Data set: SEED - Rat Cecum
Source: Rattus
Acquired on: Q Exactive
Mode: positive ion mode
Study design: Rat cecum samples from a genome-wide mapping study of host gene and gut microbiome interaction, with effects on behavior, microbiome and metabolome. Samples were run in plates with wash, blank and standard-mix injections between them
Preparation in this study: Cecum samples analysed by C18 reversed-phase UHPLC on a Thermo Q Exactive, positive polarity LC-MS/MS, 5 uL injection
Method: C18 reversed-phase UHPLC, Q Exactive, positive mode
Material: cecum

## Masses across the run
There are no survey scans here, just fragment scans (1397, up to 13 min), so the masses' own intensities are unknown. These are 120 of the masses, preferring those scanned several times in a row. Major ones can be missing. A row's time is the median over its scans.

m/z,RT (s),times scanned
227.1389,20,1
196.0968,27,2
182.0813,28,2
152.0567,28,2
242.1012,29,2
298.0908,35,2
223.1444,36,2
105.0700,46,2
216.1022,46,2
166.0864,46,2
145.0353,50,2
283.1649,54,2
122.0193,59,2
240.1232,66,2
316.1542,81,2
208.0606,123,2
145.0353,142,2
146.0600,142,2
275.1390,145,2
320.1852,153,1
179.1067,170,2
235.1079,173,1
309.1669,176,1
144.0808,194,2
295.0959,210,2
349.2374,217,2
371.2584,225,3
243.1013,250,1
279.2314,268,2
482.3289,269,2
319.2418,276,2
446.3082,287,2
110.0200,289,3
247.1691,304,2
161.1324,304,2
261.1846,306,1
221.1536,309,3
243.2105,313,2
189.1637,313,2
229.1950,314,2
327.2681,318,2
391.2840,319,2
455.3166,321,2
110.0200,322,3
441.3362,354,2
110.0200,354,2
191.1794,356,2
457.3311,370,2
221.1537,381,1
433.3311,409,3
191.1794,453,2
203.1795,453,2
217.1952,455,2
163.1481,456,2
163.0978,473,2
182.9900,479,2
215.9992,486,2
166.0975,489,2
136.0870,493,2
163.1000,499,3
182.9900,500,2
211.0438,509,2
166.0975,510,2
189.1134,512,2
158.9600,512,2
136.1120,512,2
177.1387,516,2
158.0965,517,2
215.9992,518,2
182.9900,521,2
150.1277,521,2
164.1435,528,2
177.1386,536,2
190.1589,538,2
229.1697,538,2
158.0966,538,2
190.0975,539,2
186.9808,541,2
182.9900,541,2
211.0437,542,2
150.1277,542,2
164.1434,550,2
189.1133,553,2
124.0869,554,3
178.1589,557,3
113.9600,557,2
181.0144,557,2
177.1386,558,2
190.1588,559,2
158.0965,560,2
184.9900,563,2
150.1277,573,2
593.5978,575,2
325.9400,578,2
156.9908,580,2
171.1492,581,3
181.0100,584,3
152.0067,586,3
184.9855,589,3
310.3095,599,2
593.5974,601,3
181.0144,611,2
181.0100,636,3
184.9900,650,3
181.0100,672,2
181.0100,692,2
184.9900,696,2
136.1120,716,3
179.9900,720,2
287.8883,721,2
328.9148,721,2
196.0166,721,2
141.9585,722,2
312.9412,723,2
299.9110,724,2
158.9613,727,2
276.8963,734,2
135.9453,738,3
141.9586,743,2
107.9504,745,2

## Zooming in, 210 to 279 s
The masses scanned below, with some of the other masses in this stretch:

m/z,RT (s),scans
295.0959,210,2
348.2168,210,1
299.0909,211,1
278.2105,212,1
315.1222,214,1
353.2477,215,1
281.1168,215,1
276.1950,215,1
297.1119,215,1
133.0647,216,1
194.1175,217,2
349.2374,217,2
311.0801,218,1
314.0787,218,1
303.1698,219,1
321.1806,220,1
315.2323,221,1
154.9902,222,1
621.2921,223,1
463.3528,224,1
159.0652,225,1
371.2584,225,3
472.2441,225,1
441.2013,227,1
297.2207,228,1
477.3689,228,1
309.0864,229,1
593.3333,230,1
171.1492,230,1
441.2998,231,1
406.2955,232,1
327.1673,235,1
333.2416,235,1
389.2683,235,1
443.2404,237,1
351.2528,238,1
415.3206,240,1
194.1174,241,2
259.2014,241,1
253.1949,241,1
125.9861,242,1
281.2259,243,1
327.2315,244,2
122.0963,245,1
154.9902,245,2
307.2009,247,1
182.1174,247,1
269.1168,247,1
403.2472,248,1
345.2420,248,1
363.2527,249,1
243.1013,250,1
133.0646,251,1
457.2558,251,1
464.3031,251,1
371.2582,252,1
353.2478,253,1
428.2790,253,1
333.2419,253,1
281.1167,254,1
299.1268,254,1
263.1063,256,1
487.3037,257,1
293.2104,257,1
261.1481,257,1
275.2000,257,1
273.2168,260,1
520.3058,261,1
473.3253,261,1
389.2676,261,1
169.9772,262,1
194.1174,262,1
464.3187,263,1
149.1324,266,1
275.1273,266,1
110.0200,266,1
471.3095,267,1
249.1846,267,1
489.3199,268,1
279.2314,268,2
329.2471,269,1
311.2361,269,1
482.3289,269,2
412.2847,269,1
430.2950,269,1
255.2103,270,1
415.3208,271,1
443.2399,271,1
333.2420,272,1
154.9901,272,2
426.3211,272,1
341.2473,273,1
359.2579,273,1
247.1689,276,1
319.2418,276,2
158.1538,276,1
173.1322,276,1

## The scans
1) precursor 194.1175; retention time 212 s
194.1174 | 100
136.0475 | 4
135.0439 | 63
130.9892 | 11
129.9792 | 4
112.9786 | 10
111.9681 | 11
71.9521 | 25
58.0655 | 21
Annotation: Likely formula C11H16NO2 ([M]+, ion C11H16NO2+).
Peaks:
m/z 194.1174 C11H16NO2+ precursor
m/z 135.0439 C8H7O2+
m/z 58.0655 C3H8N+
Ranked candidates for C11H16NO2 [M]+:
(4-carboxyphenyl)methyl-trimethylazanium, C[N+](C)(C)Cc1ccc(C(=O)O)cc1: 0.48
(3-carboxyphenyl)methyl-trimethylazanium, C[N+](C)(C)Cc1cccc(C(=O)O)c1: 0.03
not listed: 0.49

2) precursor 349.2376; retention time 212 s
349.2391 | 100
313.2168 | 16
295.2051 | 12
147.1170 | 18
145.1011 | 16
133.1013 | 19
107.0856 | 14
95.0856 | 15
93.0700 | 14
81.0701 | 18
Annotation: [M+H]+ of C21H32O4; a weak lead is Alfadolone, CC12CC(=O)C3C(CCC4CC(O)CCC43C)C1CCC2C(=O)CO or something close to it.
Peaks:
m/z 349.2391 C21H33O4+ precursor
m/z 313.2168 C21H29O2+
m/z 295.2051 C21H27O+
m/z 147.1170 C11H15+
m/z 145.1011 C11H13+
m/z 133.1013 C10H13+
m/z 107.0856 C8H11+
m/z 95.0856 C7H11+
m/z 93.0700 C7H9+
m/z 81.0701 C6H9+
Ranked candidates for C21H32O4 [M+H]+:
Alfadolone, CC12CC(=O)C3C(CCC4CC(O)CCC43C)C1CCC2C(=O)CO: 0.33
CC(=O)C1CCC2C3CCC4CC(O)C(O)CC4(C)C3C(=O)CC12C: 0.09
CC(=O)C1(O)CCC2C3CCC4CC(O)CCC4(C)C3C(=O)CC21C: 0.07
CC12CC(=O)C3C(CCC4CC(O)CCC43C)C1CCC2CC(=O)O: 0.07
CC1(O)CCC2C(CCC3C2C(=O)CC2(C)C(C(=O)CO)CCC32)C1: 0.04
not listed: 0.40

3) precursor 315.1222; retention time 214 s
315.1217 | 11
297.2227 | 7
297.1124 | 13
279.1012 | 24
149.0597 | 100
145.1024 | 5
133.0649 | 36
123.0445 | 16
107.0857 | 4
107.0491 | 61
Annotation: Likely formula C18H18O5 ([M+H]+, ion C18H19O5+). Class: Furanoid lignans.
Peaks:
m/z 315.1217 C18H19O5+ precursor
m/z 297.1124 C18H17O4+
m/z 279.1012 C18H15O3+
m/z 149.0597 C9H9O2+
m/z 133.0649 C9H9O+
m/z 123.0445 C7H7O2+
m/z 107.0857 C8H11+
m/z 107.0491 C7H7O+
Ranked candidates for C18H18O5 [M+H]+:
4-Hydroxyenterolactone, O=C1OCC(Cc2cccc(O)c2)C1Cc1ccc(O)c(O)c1: 0.23
4'-Hydroxyenterolactone, O=C1OCC(Cc2ccc(O)c(O)c2)C1Cc1cccc(O)c1: 0.20
5-Hydroxyenterolactone, O=C1OCC(Cc2cccc(O)c2)C1Cc1cc(O)cc(O)c1: 0.06
2'-Hydroxyenterolactone, O=C1OCC(Cc2cccc(O)c2O)C1Cc1cccc(O)c1: 0.05
not listed: 0.46

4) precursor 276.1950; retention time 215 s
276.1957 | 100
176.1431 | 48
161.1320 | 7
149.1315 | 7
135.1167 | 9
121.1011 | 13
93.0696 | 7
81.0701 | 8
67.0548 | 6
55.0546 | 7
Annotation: Tentative composition C17H26NO2+. A better scan would help confirm this.
Peaks:
m/z 276.1957 C17H26NO2+ precursor
m/z 176.1431 C12H18N+
m/z 161.1320 C12H17+
m/z 149.1315 C11H17+
m/z 135.1167 C10H15+
m/z 121.1011 C9H13+
m/z 93.0696 C7H9+
m/z 81.0701 C6H9+
m/z 67.0548 C5H7+
m/z 55.0546 C4H7+

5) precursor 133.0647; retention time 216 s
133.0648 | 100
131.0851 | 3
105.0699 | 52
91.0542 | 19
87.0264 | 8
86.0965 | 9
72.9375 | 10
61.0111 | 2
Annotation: Mass differences fit CO to 105.0699, C2H2O to 91.0542. Fragments with one fitting formula: 105.0699 C8H9+, 91.0542 C7H7+, 86.0965 C5H12N+. Often a marker: 91.0542 (benzyl or tropylium), 86.0965 (leucine or isoleucine immonium); isomers are possible. Formula: undetermined. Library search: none.

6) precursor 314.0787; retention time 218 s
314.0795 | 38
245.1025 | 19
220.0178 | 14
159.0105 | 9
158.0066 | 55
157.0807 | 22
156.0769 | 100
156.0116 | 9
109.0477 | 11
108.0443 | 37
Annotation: Fragments with one fitting formula: 156.0769 C6H10N3O2+, 108.0443 C6H6NO+. Formula: undetermined. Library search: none.

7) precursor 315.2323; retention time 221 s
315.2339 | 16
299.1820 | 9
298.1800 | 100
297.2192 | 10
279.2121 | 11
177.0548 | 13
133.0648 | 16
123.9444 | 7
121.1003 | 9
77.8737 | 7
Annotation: Tentative composition C21H31O2+. A better scan would help confirm this. Some main peaks are unassigned, so the spectrum may be mixed.

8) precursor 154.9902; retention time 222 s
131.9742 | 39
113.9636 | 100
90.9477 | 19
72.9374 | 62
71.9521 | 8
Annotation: Likely inorganic or metal-containing ion.

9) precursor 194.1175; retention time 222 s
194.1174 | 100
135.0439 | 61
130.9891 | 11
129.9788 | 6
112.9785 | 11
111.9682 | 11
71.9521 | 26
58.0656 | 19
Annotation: Likely formula C11H16NO2 ([M]+, ion C11H16NO2+).
Peaks:
m/z 194.1174 C11H16NO2+ precursor
m/z 135.0439 C8H7O2+
m/z 58.0656 C3H8N+
Ranked candidates for C11H16NO2 [M]+:
(4-carboxyphenyl)methyl-trimethylazanium, C[N+](C)(C)Cc1ccc(C(=O)O)cc1: 0.48
(3-carboxyphenyl)methyl-trimethylazanium, C[N+](C)(C)Cc1cccc(C(=O)O)c1: 0.03
not listed: 0.49

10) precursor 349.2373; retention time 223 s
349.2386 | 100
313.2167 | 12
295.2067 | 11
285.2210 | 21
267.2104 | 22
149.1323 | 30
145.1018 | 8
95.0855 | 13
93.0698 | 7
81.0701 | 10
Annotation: The ion is C21H33O4+. A better scan would help confirm this.
Peaks:
m/z 349.2386 C21H33O4+ precursor
m/z 313.2167 C21H29O2+
m/z 295.2067 C21H27O+
m/z 285.2210 C20H29O+
m/z 267.2104 C20H27+
m/z 149.1323 C11H17+
m/z 145.1018 C11H13+
m/z 95.0855 C7H11+
m/z 93.0698 C7H9+
m/z 81.0701 C6H9+

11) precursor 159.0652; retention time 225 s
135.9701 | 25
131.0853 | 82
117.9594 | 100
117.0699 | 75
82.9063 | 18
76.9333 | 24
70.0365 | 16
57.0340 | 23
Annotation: Likely inorganic or metal-containing ion. A better scan would help confirm this.

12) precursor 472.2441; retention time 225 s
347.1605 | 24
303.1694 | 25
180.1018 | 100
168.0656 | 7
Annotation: Formula candidates: C25H34N3O6+ 0.54. If right, neutral C25H33N3O6, [M+H]+. Under C25H34N3O6+: peaks explained: 347.1605 C18H23N2O5+, 303.1694 C17H23N2O3+, 180.1018 C10H14NO2+, 168.0656 C8H10NO3+. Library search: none.

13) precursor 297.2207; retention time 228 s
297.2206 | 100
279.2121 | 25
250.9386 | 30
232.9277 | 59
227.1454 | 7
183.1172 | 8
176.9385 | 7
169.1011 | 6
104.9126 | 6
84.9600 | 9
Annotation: The ion is C21H29O+. A better scan would help confirm this.

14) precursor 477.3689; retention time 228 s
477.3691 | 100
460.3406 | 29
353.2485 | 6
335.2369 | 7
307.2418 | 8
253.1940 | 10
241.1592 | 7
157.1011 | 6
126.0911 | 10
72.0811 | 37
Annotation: Tentative composition C28H49N2O4+.
Peaks:
m/z 477.3691 C28H49N2O4+ precursor
m/z 460.3406 C28H46NO4+
m/z 241.1592 C17H21O+
m/z 157.1011 C12H13+
m/z 126.0911 C7H12NO+
m/z 72.0811 C4H10N+

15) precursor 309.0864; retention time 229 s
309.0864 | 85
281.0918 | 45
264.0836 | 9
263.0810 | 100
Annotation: [M+H]+ of C17H12N2O4, probably Flazin, O=C(O)c1cc2c([nH]c3ccccc32)c(-c2ccc(CO)o2)n1.
Peaks:
m/z 309.0864 C17H13N2O4+ precursor
m/z 281.0918 C16H13N2O3+
m/z 263.0810 C16H11N2O2+
Ranked candidates for C17H12N2O4 [M+H]+:
Flazin, O=C(O)c1cc2c([nH]c3ccccc32)c(-c2ccc(CO)o2)n1: 0.75
not listed: 0.25

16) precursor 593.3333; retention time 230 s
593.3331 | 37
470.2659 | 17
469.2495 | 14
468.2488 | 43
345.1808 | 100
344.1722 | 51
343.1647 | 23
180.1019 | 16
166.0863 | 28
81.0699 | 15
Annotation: [M+H]+ of C33H44N4O6; best candidate, uncertain: Urobilinogen, CCC1=C(C)C(Cc2[nH]c(Cc3[nH]c(CC4NC(=O)C(C)=C4CC)c(C)c3CCC(=O)O)c(CCC(=O)O)c2C)NC1=O.
Peaks:
m/z 593.3331 C33H45N4O6+ precursor
m/z 470.2659 C26H36N3O5+
m/z 468.2488 C26H34N3O5+
m/z 345.1808 C19H25N2O4+
m/z 344.1722 C19H24N2O4+•
m/z 343.1647 C19H23N2O4+
m/z 180.1019 C10H14NO2+
m/z 166.0863 C9H12NO2+
m/z 81.0699 C6H9+
Ranked candidates for C33H44N4O6 [M+H]+:
Urobilinogen, CCC1=C(C)C(Cc2[nH]c(Cc3[nH]c(CC4NC(=O)C(C)=C4CC)c(C)c3CCC(=O)O)c(CCC(=O)O)c2C)NC1=O: 0.53
not listed: 0.47

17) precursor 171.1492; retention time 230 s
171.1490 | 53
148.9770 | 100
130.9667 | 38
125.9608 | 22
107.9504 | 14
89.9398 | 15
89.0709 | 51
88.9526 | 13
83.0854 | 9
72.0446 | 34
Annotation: Tentative composition C9H19N2O+. Some main peaks are unassigned, so the spectrum may be mixed.

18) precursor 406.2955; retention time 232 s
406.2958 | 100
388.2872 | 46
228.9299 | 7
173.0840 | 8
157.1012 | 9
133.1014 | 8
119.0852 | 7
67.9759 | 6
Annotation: The ion is C24H40NO4+. A better scan would help confirm this.

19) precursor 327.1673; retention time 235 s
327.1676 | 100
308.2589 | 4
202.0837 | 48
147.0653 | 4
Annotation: Likely formula C17H24N2O3 ([M+Na]+, ion C17H24N2NaO3+). A better scan would help confirm this.
Peaks:
m/z 327.1676 C17H24N2NaO3+ precursor
m/z 202.0837 C10H13NNaO2+

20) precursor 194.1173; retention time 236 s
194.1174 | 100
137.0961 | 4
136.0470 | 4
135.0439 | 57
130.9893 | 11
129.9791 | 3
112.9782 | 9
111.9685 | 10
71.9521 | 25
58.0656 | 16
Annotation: Likely formula C11H16NO2 ([M]+, ion C11H16NO2+).
Peaks:
m/z 194.1174 C11H16NO2+ precursor
m/z 137.0961 C9H13O+
m/z 135.0439 C8H7O2+
m/z 58.0656 C3H8N+
Ranked candidates for C11H16NO2 [M]+:
(4-carboxyphenyl)methyl-trimethylazanium, C[N+](C)(C)Cc1ccc(C(=O)O)cc1: 0.48
(3-carboxyphenyl)methyl-trimethylazanium, C[N+](C)(C)Cc1cccc(C(=O)O)c1: 0.03
not listed: 0.49

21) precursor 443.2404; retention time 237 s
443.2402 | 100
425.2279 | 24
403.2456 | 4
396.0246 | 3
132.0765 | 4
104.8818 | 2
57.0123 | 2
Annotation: The ion is C24H36NaO6+. A better scan would help confirm this.

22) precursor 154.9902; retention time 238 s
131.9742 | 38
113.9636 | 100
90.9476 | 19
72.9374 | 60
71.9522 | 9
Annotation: Likely inorganic or metal-containing ion.

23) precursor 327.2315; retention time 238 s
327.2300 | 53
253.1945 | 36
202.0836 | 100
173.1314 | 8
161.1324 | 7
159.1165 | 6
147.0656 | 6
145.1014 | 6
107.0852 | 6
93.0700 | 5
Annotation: The ion is C22H31O2+.

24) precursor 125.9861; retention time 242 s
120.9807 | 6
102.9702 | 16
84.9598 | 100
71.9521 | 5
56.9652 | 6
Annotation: Likely calcium adduct ion: CaC3H4NO2+.

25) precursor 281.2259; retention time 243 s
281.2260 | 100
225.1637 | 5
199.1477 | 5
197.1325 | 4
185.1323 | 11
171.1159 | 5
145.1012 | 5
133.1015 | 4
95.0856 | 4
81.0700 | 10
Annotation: Tentative composition C21H29+. A better scan would help confirm this.
Peaks:
m/z 281.2260 C21H29+ precursor
m/z 225.1637 C17H21+
m/z 199.1477 C15H19+
m/z 197.1325 C15H17+
m/z 185.1323 C14H17+
m/z 171.1159 C13H15+
m/z 145.1012 C11H13+
m/z 133.1015 C10H13+
m/z 95.0856 C7H11+
m/z 81.0700 C6H9+

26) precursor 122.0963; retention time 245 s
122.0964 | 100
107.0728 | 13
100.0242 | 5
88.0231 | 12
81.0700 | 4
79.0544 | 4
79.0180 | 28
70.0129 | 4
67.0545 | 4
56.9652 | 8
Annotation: Likely formula C8H11N ([M+H]+, ion C8H12N+).

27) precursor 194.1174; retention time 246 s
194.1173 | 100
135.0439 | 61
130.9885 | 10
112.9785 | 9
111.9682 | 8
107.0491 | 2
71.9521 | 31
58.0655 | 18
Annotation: Likely formula C11H16NO2 ([M]+, ion C11H16NO2+).
Peaks:
m/z 194.1173 C11H16NO2+ precursor
m/z 135.0439 C8H7O2+
m/z 107.0491 C7H7O+
m/z 58.0655 C3H8N+
Ranked candidates for C11H16NO2 [M]+:
(4-carboxyphenyl)methyl-trimethylazanium, C[N+](C)(C)Cc1ccc(C(=O)O)cc1: 0.48
(3-carboxyphenyl)methyl-trimethylazanium, C[N+](C)(C)Cc1cccc(C(=O)O)c1: 0.03
not listed: 0.49

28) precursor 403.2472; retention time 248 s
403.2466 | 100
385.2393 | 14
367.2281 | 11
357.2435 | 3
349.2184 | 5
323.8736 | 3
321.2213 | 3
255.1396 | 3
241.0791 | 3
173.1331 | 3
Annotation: Likely formula C24H34O5 ([M+H]+, ion C24H35O5+).

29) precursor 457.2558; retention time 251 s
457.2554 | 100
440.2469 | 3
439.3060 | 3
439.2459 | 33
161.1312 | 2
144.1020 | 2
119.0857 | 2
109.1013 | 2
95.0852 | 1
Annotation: Likely formula C25H38O6 ([M+Na]+, ion C25H38NaO6+). Class: Prenol lipids.
Peaks:
m/z 457.2554 C25H38NaO6+ precursor
m/z 439.2459 C25H36NaO5+
m/z 119.0857 C9H11+
m/z 109.1013 C8H13+
m/z 95.0852 C7H11+

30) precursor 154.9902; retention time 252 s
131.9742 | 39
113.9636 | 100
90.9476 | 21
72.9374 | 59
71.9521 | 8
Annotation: Likely inorganic or metal-containing ion.

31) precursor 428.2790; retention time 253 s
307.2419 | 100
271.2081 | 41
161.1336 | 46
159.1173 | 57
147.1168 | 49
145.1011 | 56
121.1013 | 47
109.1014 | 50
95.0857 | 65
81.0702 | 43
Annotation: [M+H-2H2O]+ of C26H41NO6; a weak lead is Glyco-delta22-omega-muricholic acid, CC(C=CC(=O)NCC(=O)O)C1CCC2C3C(O)C(O)C4CC(O)CCC4(C)C3CCC12C or something close to it. Class: Steroids and steroid derivatives.
Peaks:
m/z 307.2419 C23H31+
m/z 159.1173 C12H15+
m/z 147.1168 C11H15+
m/z 145.1011 C11H13+
m/z 121.1013 C9H13+
m/z 109.1014 C8H13+
m/z 95.0857 C7H11+
m/z 81.0702 C6H9+

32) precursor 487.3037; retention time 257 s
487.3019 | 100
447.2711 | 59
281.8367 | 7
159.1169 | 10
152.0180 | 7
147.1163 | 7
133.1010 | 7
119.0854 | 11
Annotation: Tentative composition C27H44NaO6+. A better scan would help confirm this.
Peaks:
m/z 487.3019 C27H44NaO6+ precursor
m/z 447.2711 C24H40NaO6+
m/z 159.1169 C12H15+
m/z 147.1163 C11H15+
m/z 133.1010 C10H13+
m/z 119.0854 C9H11+
Ranked candidates for C27H44O6 [M+Na]+:
Ecdysone, CC(C(O)CCC(C)(C)O)C1CCC2(O)C3=CC(=O)C4CC(O)C(O)CC4(C)C3CCC12C: 0.26
Ponasterone A, CC(C)CCC(O)C(C)(O)C1CCC2(O)C3=CC(=O)C4CC(O)C(O)CC4(C)C3CCC12C: 0.10
2-Deoxy-20-hydroxyecdysone, CC(C)(O)CCC(O)C(C)(O)C1CCC2(O)C3=CC(=O)C4CC(O)CCC4(C)C3CCC12C: 0.03
not listed: 0.61

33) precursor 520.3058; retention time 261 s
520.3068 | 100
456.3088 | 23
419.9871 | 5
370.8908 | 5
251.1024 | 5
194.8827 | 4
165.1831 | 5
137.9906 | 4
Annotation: Tentative composition C27H47NNaO5S+. A better scan would help confirm this.

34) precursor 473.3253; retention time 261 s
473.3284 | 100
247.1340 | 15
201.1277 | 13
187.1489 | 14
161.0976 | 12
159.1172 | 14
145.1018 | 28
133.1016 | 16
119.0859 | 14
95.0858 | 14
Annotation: Likely formula C29H44O5 ([M+H]+, ion C29H45O5+).
Peaks:
m/z 473.3284 C29H45O5+ precursor
m/z 201.1277 C14H17O+
m/z 187.1489 C14H19+
m/z 159.1172 C12H15+
m/z 145.1018 C11H13+
m/z 133.1016 C10H13+
m/z 119.0859 C9H11+
m/z 95.0858 C7H11+

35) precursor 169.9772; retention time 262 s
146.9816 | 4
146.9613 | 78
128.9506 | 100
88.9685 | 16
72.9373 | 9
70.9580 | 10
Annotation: Likely inorganic or metal-containing ion.

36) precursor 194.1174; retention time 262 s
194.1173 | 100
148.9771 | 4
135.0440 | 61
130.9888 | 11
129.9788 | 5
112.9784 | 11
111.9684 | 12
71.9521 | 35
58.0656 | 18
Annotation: Likely formula C11H16NO2 ([M]+, ion C11H16NO2+).
Peaks:
m/z 194.1173 C11H16NO2+ precursor
m/z 135.0440 C8H7O2+
m/z 58.0656 C3H8N+
Ranked candidates for C11H16NO2 [M]+:
(4-carboxyphenyl)methyl-trimethylazanium, C[N+](C)(C)Cc1ccc(C(=O)O)cc1: 0.48
(3-carboxyphenyl)methyl-trimethylazanium, C[N+](C)(C)Cc1cccc(C(=O)O)c1: 0.03
not listed: 0.49

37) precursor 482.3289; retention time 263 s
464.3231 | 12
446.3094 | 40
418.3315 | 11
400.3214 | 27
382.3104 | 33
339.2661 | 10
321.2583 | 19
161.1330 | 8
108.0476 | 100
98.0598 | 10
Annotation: [M+H]+ of C27H47NO4S; a weak lead is CC(CCC(=O)NCCS(C)=O)C1CCC2C3C(O)CC4CC(O)CCC4(C)C3CCC12C or something close to it.
Peaks:
m/z 446.3094 C27H44NO2S+
m/z 418.3315 C26H44NO3+
m/z 400.3214 C26H42NO2+
m/z 382.3104 C26H40NO+
m/z 321.2583 C24H33+
m/z 161.1330 C12H17+
m/z 108.0476 C3H10NOS+
m/z 98.0598 C5H8NO+
Ranked candidates for C27H47NO4S [M+H]+:
CC(CCC(=O)NCCS(C)=O)C1CCC2C3C(O)CC4CC(O)CCC4(C)C3CCC12C: 0.20
CC(CCC(=O)NCCS(C)=O)C1CCC2C3CCC4CC(O)CCC4(C)C3CC(O)C12C: 0.15
CC(CCC(=O)NCCS(C)=O)C1CCC2C3CC(O)C4CC(O)CCC4(C)C3CCC12C (in silico): 0.04
not listed: 0.61

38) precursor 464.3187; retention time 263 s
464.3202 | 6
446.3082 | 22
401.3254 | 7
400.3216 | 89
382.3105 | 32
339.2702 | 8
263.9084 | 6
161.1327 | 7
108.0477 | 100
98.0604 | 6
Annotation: Tentative composition C27H46NO3S+.
Peaks:
m/z 464.3202 C27H46NO3S+ precursor
m/z 446.3082 C27H44NO2S+
m/z 400.3216 C26H42NO2+
m/z 382.3105 C26H40NO+
m/z 161.1327 C12H17+
m/z 108.0477 C3H10NOS+
m/z 98.0604 C5H8NO+
Ranked candidates for C27H47NO4S [M+H-H2O]+:
CC(CCC(=O)NCCS(C)=O)C1CCC2C3C(O)CC4CC(O)CCC4(C)C3CCC12C: 0.17
CC(CCC(=O)NCCS(C)=O)C1CCC2C3CC(O)C4CC(O)CCC4(C)C3CCC12C (in silico): 0.12
not listed: 0.71

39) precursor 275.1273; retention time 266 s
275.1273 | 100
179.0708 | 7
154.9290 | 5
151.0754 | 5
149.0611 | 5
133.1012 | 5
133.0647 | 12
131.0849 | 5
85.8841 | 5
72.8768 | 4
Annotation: Tentative composition C16H19O4+.
Peaks:
m/z 275.1273 C16H19O4+ precursor
m/z 179.0708 C10H11O3+
m/z 151.0754 C9H11O2+
m/z 133.1012 C10H13+
m/z 133.0647 C9H9O+
m/z 131.0849 C10H11+
Ranked candidates:
Cc1cc(C)c(O)c(-c2c(O)c(C)cc(C)c2O)c1O as [M+H]+: 0.09
COc1ccc(C(C)=O)c(O)c1CC=C(C)CCC(=O)O as [M+H-H2O]+: 0.03
not listed: 0.88

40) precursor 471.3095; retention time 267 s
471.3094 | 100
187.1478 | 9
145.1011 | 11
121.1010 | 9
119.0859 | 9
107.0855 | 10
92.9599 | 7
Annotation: Tentative composition C29H43O5+.
Peaks:
m/z 471.3094 C29H43O5+ precursor
m/z 187.1478 C14H19+
m/z 145.1011 C11H13+
m/z 121.1010 C9H13+
m/z 119.0859 C9H11+
m/z 107.0855 C8H11+

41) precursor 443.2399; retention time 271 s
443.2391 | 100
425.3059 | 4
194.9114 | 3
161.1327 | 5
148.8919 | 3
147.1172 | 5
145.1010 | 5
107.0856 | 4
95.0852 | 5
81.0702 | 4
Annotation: Tentative composition C24H36NaO6+.
Peaks:
m/z 443.2391 C24H36NaO6+ precursor
m/z 161.1327 C12H17+
m/z 147.1172 C11H15+
m/z 145.1010 C11H13+
m/z 107.0856 C8H11+
m/z 95.0852 C7H11+
m/z 81.0702 C6H9+

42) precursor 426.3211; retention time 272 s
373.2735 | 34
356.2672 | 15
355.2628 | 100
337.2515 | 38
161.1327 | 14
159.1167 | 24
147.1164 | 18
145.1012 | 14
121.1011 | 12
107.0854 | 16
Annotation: [M+NH4]+ of C24H40O5, probably Muricholic acid, CC(CCC(=O)O)C1CCC2C3C(O)C(O)C4CC(O)CCC4(C)C3CCC12C.
Peaks:
m/z 373.2735 C24H37O3+
m/z 355.2628 C24H35O2+
m/z 337.2515 C24H33O+
m/z 161.1327 C12H17+
m/z 159.1167 C12H15+
m/z 147.1164 C11H15+
m/z 145.1012 C11H13+
m/z 121.1011 C9H13+
m/z 107.0854 C8H11+
Ranked candidates for C24H40O5 [M+NH4]+:
Muricholic acid, CC(CCC(=O)O)C1CCC2C3C(O)C(O)C4CC(O)CCC4(C)C3CCC12C: 0.73
CC(CCC(=O)O)C1CCC2C3C(O)CC4CC(O)CCC4(C)C3C(O)CC12C: 0.05
not listed: 0.22

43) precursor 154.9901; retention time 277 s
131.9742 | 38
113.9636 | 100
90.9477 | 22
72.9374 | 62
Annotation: Likely inorganic or metal-containing ion.

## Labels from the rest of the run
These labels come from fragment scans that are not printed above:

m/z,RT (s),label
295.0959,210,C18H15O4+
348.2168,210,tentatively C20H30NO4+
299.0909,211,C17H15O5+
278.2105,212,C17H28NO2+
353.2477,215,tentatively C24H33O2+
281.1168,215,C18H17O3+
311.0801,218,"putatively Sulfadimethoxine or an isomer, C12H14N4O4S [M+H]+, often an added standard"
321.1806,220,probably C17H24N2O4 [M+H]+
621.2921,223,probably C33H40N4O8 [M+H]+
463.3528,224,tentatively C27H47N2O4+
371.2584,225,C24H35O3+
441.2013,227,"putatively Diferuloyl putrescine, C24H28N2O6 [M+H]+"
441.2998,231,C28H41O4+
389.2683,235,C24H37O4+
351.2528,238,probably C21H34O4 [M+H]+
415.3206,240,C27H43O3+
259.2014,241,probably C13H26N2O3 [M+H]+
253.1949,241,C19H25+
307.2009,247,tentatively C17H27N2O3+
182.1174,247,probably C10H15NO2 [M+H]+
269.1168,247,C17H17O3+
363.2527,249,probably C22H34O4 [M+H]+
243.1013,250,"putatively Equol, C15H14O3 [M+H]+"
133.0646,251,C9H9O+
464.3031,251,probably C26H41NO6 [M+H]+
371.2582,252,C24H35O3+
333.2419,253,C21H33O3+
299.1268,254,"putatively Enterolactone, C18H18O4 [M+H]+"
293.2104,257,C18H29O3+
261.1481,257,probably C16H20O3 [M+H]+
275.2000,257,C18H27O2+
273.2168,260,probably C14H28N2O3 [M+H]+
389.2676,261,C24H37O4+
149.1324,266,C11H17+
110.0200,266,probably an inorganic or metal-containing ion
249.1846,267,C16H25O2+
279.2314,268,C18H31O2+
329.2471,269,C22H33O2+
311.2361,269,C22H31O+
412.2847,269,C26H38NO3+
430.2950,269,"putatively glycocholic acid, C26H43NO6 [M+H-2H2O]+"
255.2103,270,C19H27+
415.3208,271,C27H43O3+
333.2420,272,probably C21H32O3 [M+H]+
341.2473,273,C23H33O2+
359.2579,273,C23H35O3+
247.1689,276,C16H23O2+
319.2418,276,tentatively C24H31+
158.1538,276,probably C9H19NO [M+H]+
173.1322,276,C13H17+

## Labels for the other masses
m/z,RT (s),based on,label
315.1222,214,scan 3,probably C18H18O5 [M+H]+
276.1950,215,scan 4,tentatively C17H26NO2+
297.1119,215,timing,probably [M+H-H2O]+ of the molecule that gives 315.1222 (C18H18O5)
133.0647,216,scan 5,not assigned
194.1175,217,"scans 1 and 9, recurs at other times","probably C11H16NO2 [M]+ (perhaps background, or a peak's tail)"
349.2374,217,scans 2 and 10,"tentatively Alfadolone or an isomer, C21H32O4 [M+H]+"
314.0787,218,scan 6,not assigned
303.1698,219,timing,probably [M+H-H2O]+ of the molecule that gives 321.1806 (C17H24N2O4)
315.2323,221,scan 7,tentatively C21H31O2+ (the spectrum may be mixed)
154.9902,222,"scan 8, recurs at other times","probably an inorganic or metal-containing ion (perhaps background, or a peak's tail)"
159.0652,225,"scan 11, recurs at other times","probably an inorganic or metal-containing ion (perhaps background, or a peak's tail)"
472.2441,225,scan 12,not assigned
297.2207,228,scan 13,probably C21H29O+
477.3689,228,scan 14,tentatively C28H49N2O4+
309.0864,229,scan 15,"likely Flazin, C17H12N2O4 [M+H]+"
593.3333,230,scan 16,"tentatively Urobilinogen, C33H44N4O6 [M+H]+"
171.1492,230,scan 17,tentatively C9H19N2O+ (the spectrum may be mixed)
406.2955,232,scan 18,probably C24H40NO4+
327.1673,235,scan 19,probably C17H24N2O3 [M+Na]+
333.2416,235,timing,probably [M+H-H2O]+ of the molecule that gives 351.2528 (C21H34O4)
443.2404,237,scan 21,probably C24H36NaO6+
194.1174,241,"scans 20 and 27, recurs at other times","probably C11H16NO2 [M]+ (perhaps background, or a peak's tail)"
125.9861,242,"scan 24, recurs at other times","probably a calcium adduct ion (perhaps background, or a peak's tail)"
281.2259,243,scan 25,tentatively C21H29+
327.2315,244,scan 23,probably C22H31O2+
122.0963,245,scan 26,probably C8H11N [M+H]+
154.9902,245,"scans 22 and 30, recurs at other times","probably an inorganic or metal-containing ion (perhaps background, or a peak's tail)"
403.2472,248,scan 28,probably C24H34O5 [M+H]+
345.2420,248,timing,probably [M+H-H2O]+ of the molecule that gives 363.2527 (C22H34O4)
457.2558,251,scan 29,probably C25H38O6 [M+Na]+
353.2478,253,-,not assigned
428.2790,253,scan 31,"tentatively Glyco-delta22-omega-muricholic acid or an isomer, C26H41NO6 [M+H-2H2O]+"
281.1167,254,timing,probably [M+H-H2O]+ of the molecule that gives 299.1268 (putatively Enterolactone)
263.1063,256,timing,probably [M+H-2H2O]+ of the molecule that gives 299.1268 (putatively Enterolactone)
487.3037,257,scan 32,tentatively C27H44NaO6+
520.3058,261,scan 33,tentatively C27H47NNaO5S+
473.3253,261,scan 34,probably C29H44O5 [M+H]+
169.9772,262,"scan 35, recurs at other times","probably an inorganic or metal-containing ion (perhaps background, or a peak's tail)"
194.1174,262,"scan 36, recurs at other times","probably C11H16NO2 [M]+ (perhaps background, or a peak's tail)"
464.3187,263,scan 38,tentatively C27H46NO3S+
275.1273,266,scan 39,tentatively C16H19O4+
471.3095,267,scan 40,tentatively C29H43O5+
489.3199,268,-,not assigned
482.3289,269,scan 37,"tentatively CC(CCC(=O)NCCS(C)=O)C1CCC2C3C(O)CC4CC(O)CCC4(C)C3CCC12C or an isomer, C27H47NO4S [M+H]+"
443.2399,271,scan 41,tentatively C24H36NaO6+
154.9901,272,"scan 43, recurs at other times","probably an inorganic or metal-containing ion (perhaps background, or a peak's tail)"
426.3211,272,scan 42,"likely Muricholic acid, C24H40O5 [M+NH4]+"

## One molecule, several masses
- At 214 s, 2 masses probably come from one molecule, C18H18O5: 315.1222 [M+H]+ and 297.1119 [M+H-H2O]+.
- At 220 s, 2 masses probably come from one molecule, C17H24N2O4: 321.1806 [M+H]+ and 303.1698 [M+H-H2O]+.
- At 238 s, 2 masses probably come from one molecule, C21H34O4: 351.2528 [M+H]+ and 333.2416 [M+H-H2O]+.
- At 249 s, 2 masses probably come from one molecule, C22H34O4: 363.2527 [M+H]+ and 345.2420 [M+H-H2O]+.
- At 254 s, 3 masses probably come from one molecule, putatively Enterolactone (C18H18O4): 299.1268 [M+H]+, 281.1167 [M+H-H2O]+ and 263.1063 [M+H-2H2O]+.